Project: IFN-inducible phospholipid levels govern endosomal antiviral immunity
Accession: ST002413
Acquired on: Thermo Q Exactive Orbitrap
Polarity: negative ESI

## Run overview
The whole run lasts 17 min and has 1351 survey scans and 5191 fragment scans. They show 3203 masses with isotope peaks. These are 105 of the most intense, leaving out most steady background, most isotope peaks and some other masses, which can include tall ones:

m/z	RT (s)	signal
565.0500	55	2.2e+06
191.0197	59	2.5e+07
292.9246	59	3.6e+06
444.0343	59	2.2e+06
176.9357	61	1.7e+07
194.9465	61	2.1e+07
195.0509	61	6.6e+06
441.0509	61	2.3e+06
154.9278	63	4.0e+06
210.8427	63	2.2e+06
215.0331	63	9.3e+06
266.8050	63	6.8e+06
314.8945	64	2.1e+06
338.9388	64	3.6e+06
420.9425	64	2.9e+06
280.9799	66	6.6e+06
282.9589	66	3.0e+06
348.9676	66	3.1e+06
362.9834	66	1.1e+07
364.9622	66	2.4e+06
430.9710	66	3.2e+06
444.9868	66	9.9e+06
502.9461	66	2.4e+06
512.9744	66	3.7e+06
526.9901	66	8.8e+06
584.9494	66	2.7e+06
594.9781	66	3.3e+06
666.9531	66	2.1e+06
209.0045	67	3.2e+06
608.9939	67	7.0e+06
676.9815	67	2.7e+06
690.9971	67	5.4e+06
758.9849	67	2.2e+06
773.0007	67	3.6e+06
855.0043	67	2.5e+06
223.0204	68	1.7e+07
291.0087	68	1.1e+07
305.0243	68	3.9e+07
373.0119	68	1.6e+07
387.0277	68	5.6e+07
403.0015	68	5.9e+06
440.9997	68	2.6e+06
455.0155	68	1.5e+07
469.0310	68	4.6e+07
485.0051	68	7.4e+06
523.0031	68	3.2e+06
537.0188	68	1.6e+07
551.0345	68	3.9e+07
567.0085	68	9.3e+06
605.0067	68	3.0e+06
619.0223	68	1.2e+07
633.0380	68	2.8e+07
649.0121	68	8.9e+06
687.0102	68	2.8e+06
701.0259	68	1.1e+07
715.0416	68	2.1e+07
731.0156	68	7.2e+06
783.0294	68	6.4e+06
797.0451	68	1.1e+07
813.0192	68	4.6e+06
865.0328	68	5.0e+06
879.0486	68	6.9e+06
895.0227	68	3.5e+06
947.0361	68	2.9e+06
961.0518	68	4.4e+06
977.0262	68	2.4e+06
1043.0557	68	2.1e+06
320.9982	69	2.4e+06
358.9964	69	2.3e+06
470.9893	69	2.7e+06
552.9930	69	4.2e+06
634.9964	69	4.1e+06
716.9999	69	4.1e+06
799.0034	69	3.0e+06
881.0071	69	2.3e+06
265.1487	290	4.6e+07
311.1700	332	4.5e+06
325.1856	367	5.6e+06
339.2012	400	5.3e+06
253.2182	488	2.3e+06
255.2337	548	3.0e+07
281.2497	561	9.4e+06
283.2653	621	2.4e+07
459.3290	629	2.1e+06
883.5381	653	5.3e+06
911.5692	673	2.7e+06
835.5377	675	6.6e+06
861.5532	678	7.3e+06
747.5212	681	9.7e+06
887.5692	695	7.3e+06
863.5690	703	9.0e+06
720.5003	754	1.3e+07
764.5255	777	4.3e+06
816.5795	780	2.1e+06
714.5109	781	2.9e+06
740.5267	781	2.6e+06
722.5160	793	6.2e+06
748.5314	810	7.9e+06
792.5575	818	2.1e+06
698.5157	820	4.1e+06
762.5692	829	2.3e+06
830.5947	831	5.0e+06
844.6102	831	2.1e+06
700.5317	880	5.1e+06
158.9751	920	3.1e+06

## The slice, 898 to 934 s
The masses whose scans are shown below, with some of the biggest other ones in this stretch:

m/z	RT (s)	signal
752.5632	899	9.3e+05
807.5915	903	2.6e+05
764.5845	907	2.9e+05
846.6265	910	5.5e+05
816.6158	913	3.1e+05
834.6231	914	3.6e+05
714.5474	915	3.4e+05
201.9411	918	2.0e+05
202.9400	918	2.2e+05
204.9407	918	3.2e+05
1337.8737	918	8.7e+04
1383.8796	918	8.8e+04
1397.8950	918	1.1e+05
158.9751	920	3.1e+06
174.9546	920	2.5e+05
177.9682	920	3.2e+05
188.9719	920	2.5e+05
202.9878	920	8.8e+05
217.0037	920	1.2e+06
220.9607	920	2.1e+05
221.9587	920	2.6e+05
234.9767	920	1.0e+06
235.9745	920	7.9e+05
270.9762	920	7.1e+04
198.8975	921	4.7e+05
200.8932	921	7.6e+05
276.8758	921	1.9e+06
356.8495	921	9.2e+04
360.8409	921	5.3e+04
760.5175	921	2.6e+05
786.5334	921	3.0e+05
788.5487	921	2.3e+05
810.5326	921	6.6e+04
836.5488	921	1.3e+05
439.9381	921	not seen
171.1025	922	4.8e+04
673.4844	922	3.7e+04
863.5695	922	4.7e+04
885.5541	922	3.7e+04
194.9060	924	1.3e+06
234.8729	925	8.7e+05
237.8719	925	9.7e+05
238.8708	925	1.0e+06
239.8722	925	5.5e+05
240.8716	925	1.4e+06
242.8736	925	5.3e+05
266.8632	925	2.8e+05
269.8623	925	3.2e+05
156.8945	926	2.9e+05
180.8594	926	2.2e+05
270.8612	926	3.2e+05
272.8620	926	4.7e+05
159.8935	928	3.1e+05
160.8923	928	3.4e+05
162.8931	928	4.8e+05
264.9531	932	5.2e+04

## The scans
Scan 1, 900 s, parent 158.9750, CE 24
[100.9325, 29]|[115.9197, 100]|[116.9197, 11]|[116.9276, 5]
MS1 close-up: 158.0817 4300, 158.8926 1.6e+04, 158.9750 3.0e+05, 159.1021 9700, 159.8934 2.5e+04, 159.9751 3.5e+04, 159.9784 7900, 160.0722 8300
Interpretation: Reads as inorganic or metal-containing ion. Estimated probability 0.80.

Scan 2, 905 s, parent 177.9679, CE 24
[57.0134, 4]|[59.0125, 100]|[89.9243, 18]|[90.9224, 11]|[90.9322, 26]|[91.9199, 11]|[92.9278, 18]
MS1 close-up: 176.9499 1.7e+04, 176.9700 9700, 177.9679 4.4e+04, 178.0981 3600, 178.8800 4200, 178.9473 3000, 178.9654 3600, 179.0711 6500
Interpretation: Reads as inorganic or metal-containing ion. Estimated probability 0.80.

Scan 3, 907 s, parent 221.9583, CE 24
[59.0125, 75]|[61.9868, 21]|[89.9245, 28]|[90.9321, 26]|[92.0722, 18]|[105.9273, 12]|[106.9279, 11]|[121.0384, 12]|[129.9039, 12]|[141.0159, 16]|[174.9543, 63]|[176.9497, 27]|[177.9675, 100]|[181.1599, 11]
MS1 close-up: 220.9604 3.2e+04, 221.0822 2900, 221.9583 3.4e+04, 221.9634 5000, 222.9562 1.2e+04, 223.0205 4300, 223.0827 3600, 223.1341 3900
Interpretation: Reads as inorganic or metal-containing ion. Estimated probability 0.80.

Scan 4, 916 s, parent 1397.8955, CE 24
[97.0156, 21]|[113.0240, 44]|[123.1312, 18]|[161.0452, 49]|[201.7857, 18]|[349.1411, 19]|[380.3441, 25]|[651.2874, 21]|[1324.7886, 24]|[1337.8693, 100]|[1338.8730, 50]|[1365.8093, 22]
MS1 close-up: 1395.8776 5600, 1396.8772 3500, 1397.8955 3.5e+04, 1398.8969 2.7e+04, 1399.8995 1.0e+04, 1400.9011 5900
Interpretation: Ion formula probably C70H129N2O25-. This ion alone may not settle the call. Estimated probability 0.66.
Peak assignments: 1337.8693: C68H125N2O23- loss of C2H4O2 | 349.1411: C17H21N2O6- | 161.0452: C6H9O5- | 113.0240: C5H5O3-

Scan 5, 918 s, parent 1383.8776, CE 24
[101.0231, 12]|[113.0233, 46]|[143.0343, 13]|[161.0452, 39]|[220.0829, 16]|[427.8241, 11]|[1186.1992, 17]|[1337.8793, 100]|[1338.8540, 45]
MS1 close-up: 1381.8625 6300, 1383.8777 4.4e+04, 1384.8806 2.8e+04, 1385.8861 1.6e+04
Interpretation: Elutes with scan 4, and the two masses fit one molecule, C68H126N2O23, as [M+CH3COO]- there and [M+HCOO]- here. The ion is then C69H127N2O25-.

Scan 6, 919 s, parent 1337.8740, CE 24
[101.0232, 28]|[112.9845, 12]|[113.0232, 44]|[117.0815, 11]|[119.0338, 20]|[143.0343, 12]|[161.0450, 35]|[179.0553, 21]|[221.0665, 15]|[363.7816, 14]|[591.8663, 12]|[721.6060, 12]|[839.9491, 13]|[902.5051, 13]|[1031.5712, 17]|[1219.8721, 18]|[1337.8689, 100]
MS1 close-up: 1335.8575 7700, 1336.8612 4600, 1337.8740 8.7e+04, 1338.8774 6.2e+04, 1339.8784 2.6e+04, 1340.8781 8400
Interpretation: Appears at about the same time as scan 4, and the two masses fit one molecule, C68H126N2O23, as [M+CH3COO]- there and [M-H]- here. So this ion is probably C68H125N2O23-.

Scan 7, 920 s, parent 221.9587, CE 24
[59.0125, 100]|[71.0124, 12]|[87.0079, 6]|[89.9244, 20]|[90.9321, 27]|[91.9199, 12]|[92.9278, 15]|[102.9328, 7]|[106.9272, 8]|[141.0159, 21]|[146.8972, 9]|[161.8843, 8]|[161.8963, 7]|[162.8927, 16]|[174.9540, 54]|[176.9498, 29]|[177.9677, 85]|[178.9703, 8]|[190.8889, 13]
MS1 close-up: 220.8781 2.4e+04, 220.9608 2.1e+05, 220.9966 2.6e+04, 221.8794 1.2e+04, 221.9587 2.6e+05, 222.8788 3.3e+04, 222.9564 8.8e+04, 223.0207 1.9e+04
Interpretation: Reads as inorganic or metal-containing ion. Estimated probability 0.80.

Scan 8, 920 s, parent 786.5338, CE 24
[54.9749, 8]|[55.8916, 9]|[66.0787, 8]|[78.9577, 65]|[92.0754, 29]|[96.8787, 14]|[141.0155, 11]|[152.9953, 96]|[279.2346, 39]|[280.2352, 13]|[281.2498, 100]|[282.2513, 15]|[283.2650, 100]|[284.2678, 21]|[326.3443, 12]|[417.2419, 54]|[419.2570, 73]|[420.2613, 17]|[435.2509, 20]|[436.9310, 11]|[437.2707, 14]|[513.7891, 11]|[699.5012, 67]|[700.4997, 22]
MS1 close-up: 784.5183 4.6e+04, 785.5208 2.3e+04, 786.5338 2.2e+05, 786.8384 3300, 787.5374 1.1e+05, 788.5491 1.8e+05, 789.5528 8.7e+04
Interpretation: PS 36:2, C42H78NO10P, [M-H]-; phosphatidylserine by its class-specific fragments. Only the total of carbons and double bonds is known.
Peak assignments: 437.2707: C24H40NO4P-• | 419.2570: C21H40O6P- | 417.2419: C21H38O6P- | 326.3443: C21H44NO- | 283.2650: C18H35O2- | 281.2498: C18H33O2- | 152.9953: C3H6O5P-

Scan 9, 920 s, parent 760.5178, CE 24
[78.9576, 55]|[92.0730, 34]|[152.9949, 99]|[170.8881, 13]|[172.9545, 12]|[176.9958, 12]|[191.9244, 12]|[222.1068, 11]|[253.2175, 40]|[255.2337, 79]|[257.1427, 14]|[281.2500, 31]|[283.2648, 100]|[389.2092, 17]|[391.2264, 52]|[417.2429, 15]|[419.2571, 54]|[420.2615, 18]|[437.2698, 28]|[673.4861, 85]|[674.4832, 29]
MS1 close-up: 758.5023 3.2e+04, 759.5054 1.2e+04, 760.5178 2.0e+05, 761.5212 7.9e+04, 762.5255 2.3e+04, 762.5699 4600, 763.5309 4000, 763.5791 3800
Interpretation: phosphatidylserine; PS 34:1; C40H76NO10P; [M-H]-. Only the total of carbons and double bonds is known.
Peak assignments: 437.2698: C24H40NO4P-• | 419.2571: C21H40O6P- | 417.2429: C21H38O6P- | 391.2264: C19H36O6P- | 283.2648: C18H35O2- | 281.2500: C18H33O2- | 257.1427: C16H19NO2-• | 255.2337: C16H31O2- | 253.2175: C16H29O2- | 176.9958: C5H6O5P-

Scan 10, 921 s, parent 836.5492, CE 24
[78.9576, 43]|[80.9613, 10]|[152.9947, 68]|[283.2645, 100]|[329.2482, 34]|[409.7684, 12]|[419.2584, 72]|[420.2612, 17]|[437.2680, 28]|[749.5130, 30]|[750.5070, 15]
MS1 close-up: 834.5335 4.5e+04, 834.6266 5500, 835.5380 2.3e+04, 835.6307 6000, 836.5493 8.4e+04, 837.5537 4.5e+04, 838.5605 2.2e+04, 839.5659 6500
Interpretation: The fragments point to phosphatidylserine: PS 18:0_22:5, C46H80NO10P, [M-H]-.
Peak assignments: 749.5130: C43H74O8P- loss of C3H5NO2 | 437.2680: C21H42O7P- | 419.2584: C21H40O6P- | 283.2645: C18H35O2-

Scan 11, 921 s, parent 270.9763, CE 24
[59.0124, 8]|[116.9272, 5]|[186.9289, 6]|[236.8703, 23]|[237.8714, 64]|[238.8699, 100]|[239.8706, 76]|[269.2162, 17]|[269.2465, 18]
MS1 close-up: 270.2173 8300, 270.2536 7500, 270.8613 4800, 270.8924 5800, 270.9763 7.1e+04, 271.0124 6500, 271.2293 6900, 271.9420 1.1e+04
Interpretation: Reads as inorganic or metal-containing ion. Estimated probability 0.80.

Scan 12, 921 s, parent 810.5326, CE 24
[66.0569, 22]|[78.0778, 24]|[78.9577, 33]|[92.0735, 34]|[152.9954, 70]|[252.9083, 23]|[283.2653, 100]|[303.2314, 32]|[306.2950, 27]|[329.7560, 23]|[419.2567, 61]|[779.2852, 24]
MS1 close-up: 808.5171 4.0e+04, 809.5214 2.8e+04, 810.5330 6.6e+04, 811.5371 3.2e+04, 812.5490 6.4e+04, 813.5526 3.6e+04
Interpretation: Ion C44H77NO10P-, likely [M-H]- of C44H78NO10P; structure open.

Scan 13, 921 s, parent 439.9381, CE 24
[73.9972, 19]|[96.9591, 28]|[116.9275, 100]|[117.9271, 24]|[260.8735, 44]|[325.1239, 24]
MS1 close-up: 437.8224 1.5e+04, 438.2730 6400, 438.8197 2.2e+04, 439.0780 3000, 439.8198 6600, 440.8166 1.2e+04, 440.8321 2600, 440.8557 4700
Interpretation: Reads as inorganic or metal-containing ion. Estimated probability 0.65.

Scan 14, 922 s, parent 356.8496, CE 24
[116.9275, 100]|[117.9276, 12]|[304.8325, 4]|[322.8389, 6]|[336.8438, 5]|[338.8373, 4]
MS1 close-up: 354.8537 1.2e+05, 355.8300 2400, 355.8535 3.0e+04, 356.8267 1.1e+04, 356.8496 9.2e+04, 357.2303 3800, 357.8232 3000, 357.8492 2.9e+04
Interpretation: Reads as inorganic or metal-containing ion. Estimated probability 0.80.

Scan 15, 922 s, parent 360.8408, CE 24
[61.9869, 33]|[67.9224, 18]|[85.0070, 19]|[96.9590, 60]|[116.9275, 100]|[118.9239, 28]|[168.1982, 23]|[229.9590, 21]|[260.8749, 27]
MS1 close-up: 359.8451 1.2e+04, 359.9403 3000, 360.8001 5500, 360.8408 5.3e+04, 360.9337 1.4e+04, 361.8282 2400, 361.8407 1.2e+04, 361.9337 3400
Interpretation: Reads as inorganic or metal-containing ion. Estimated probability 0.65.

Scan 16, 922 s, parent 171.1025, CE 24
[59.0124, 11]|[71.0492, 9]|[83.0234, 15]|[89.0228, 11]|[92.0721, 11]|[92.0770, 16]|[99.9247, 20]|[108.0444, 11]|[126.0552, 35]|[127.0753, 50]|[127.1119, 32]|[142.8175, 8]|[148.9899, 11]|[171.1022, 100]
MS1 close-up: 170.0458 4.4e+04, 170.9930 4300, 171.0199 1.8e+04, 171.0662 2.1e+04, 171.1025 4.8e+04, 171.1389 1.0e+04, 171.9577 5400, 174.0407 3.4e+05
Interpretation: Precursor loses CO2 to 127.1119. No confident formula. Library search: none. The spectrum may be mixed.

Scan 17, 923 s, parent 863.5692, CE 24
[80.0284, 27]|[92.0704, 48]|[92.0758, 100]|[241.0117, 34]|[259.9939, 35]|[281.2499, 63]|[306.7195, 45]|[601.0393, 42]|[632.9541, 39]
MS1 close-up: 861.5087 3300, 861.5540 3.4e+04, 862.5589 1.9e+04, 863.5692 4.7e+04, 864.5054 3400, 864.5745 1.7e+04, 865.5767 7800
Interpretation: Ion C45H84O13P-, likely [M-H]- of C45H85O13P; structure open. Estimated probability 0.77.
Peak assignments: 281.2499: C18H33O2- | 241.0117: C6H10O8P-

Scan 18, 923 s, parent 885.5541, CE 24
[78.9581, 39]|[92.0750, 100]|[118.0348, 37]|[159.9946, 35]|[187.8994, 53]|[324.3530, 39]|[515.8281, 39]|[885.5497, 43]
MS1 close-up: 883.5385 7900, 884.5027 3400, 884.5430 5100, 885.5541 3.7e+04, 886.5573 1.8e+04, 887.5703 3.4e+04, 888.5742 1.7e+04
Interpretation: Elutes with scan 17, and the two masses fit one molecule, C45H85O13P, as [M-H]- there and [M+Na-2H]- here. So this ion is probably C45H83NaO13P-.

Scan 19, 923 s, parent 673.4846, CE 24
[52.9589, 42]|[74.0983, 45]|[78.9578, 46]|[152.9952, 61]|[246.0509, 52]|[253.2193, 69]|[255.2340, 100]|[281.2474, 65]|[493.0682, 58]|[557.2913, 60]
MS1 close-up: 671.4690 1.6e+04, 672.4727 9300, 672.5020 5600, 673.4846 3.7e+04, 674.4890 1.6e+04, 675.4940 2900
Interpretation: Ion C37H70O8P-, likely [M-H]- of C37H71O8P; structure open.

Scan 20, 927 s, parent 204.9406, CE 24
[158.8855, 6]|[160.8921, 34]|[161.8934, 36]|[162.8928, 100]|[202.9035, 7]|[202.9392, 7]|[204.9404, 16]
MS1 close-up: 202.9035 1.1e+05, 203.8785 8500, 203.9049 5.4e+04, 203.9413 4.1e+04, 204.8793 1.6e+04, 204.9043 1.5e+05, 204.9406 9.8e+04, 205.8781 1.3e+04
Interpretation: Reads as inorganic or metal-containing ion. A better scan would help confirm this. Estimated probability 0.78. The spectrum may be mixed.

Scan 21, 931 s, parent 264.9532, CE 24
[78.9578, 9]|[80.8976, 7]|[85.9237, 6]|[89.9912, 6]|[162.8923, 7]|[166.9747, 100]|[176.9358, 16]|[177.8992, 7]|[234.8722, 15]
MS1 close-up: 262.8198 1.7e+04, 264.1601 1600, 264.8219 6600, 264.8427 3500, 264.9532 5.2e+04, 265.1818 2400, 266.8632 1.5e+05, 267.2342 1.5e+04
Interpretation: Ion C3H7O10P2-, likely [M-H]- of C3H8O10P2; structure open. Estimated probability 0.97.
Peak assignments: 176.9358: H3O7P2- loss of C3H4O3 | 166.9747: C3H4O6P- loss of H3PO4
Structure candidates for C3H8O10P2 [M-H]-, most likely first: O=C(O)C(O)COP(=O)(O)OP(=O)(O)O 0.21 | 2,3-Bisphosphoglyceric acid, O=C(O)C(COP(=O)(O)O)OP(=O)(O)O 0.21 | something else 0.58

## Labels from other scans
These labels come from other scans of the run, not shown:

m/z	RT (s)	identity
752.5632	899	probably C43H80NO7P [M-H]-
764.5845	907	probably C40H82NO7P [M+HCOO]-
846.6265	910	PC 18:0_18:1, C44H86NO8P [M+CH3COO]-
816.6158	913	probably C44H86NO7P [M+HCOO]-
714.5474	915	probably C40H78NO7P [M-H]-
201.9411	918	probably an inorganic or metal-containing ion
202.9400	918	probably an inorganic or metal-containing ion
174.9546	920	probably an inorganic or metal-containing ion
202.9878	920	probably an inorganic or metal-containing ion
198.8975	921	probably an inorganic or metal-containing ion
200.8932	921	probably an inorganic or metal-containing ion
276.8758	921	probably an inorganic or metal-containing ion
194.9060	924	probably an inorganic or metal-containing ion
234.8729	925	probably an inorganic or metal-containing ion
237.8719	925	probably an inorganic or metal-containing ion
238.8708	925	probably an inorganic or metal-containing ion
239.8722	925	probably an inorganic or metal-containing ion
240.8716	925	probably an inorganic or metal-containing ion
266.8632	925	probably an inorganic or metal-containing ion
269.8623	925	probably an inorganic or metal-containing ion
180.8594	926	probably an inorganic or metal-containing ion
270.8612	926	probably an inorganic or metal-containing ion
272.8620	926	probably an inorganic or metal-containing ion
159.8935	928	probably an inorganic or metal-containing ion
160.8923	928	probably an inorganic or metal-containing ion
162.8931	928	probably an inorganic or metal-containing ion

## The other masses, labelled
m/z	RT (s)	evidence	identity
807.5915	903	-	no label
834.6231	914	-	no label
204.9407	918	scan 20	probably an inorganic or metal-containing ion
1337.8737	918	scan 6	probably C68H126N2O23 [M-H]-
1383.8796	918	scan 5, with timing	probably [M+HCOO]- of the molecule that gives 1337.8737 (C68H126N2O23)
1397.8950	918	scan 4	tentatively C70H129N2O25-
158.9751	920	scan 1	probably an inorganic or metal-containing ion
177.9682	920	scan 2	probably an inorganic or metal-containing ion
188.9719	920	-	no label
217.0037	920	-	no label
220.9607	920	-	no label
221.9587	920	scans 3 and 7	probably an inorganic or metal-containing ion
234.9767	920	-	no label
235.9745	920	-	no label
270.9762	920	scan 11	probably an inorganic or metal-containing ion
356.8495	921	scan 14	probably an inorganic or metal-containing ion
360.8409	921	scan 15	probably an inorganic or metal-containing ion
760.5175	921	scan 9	PS 34:1, C40H76NO10P [M-H]-
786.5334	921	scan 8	PS 36:2, C42H78NO10P [M-H]-
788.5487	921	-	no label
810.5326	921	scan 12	probably C44H78NO10P [M-H]-
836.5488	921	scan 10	PS 18:0_22:5, C46H80NO10P [M-H]-
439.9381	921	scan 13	probably an inorganic or metal-containing ion (not in the survey scan, so doubtful)
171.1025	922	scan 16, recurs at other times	no label (perhaps background, or a peak's tail)
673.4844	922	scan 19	probably C37H71O8P [M-H]-
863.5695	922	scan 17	probably C45H85O13P [M-H]-
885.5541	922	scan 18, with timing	probably [M+Na-2H]- of the molecule that gives 863.5695 (C45H85O13P)
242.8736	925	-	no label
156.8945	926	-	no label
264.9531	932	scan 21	probably C3H8O10P2 [M-H]-

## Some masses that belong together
- At 918 s, 2 masses probably come from one molecule, C68H126N2O23: 1337.8737 [M-H]- and 1383.8796 [M+HCOO]-.
- At 922 s, 2 masses probably come from one molecule, C45H85O13P: 863.5695 [M-H]- and 885.5541 [M+Na-2H]-.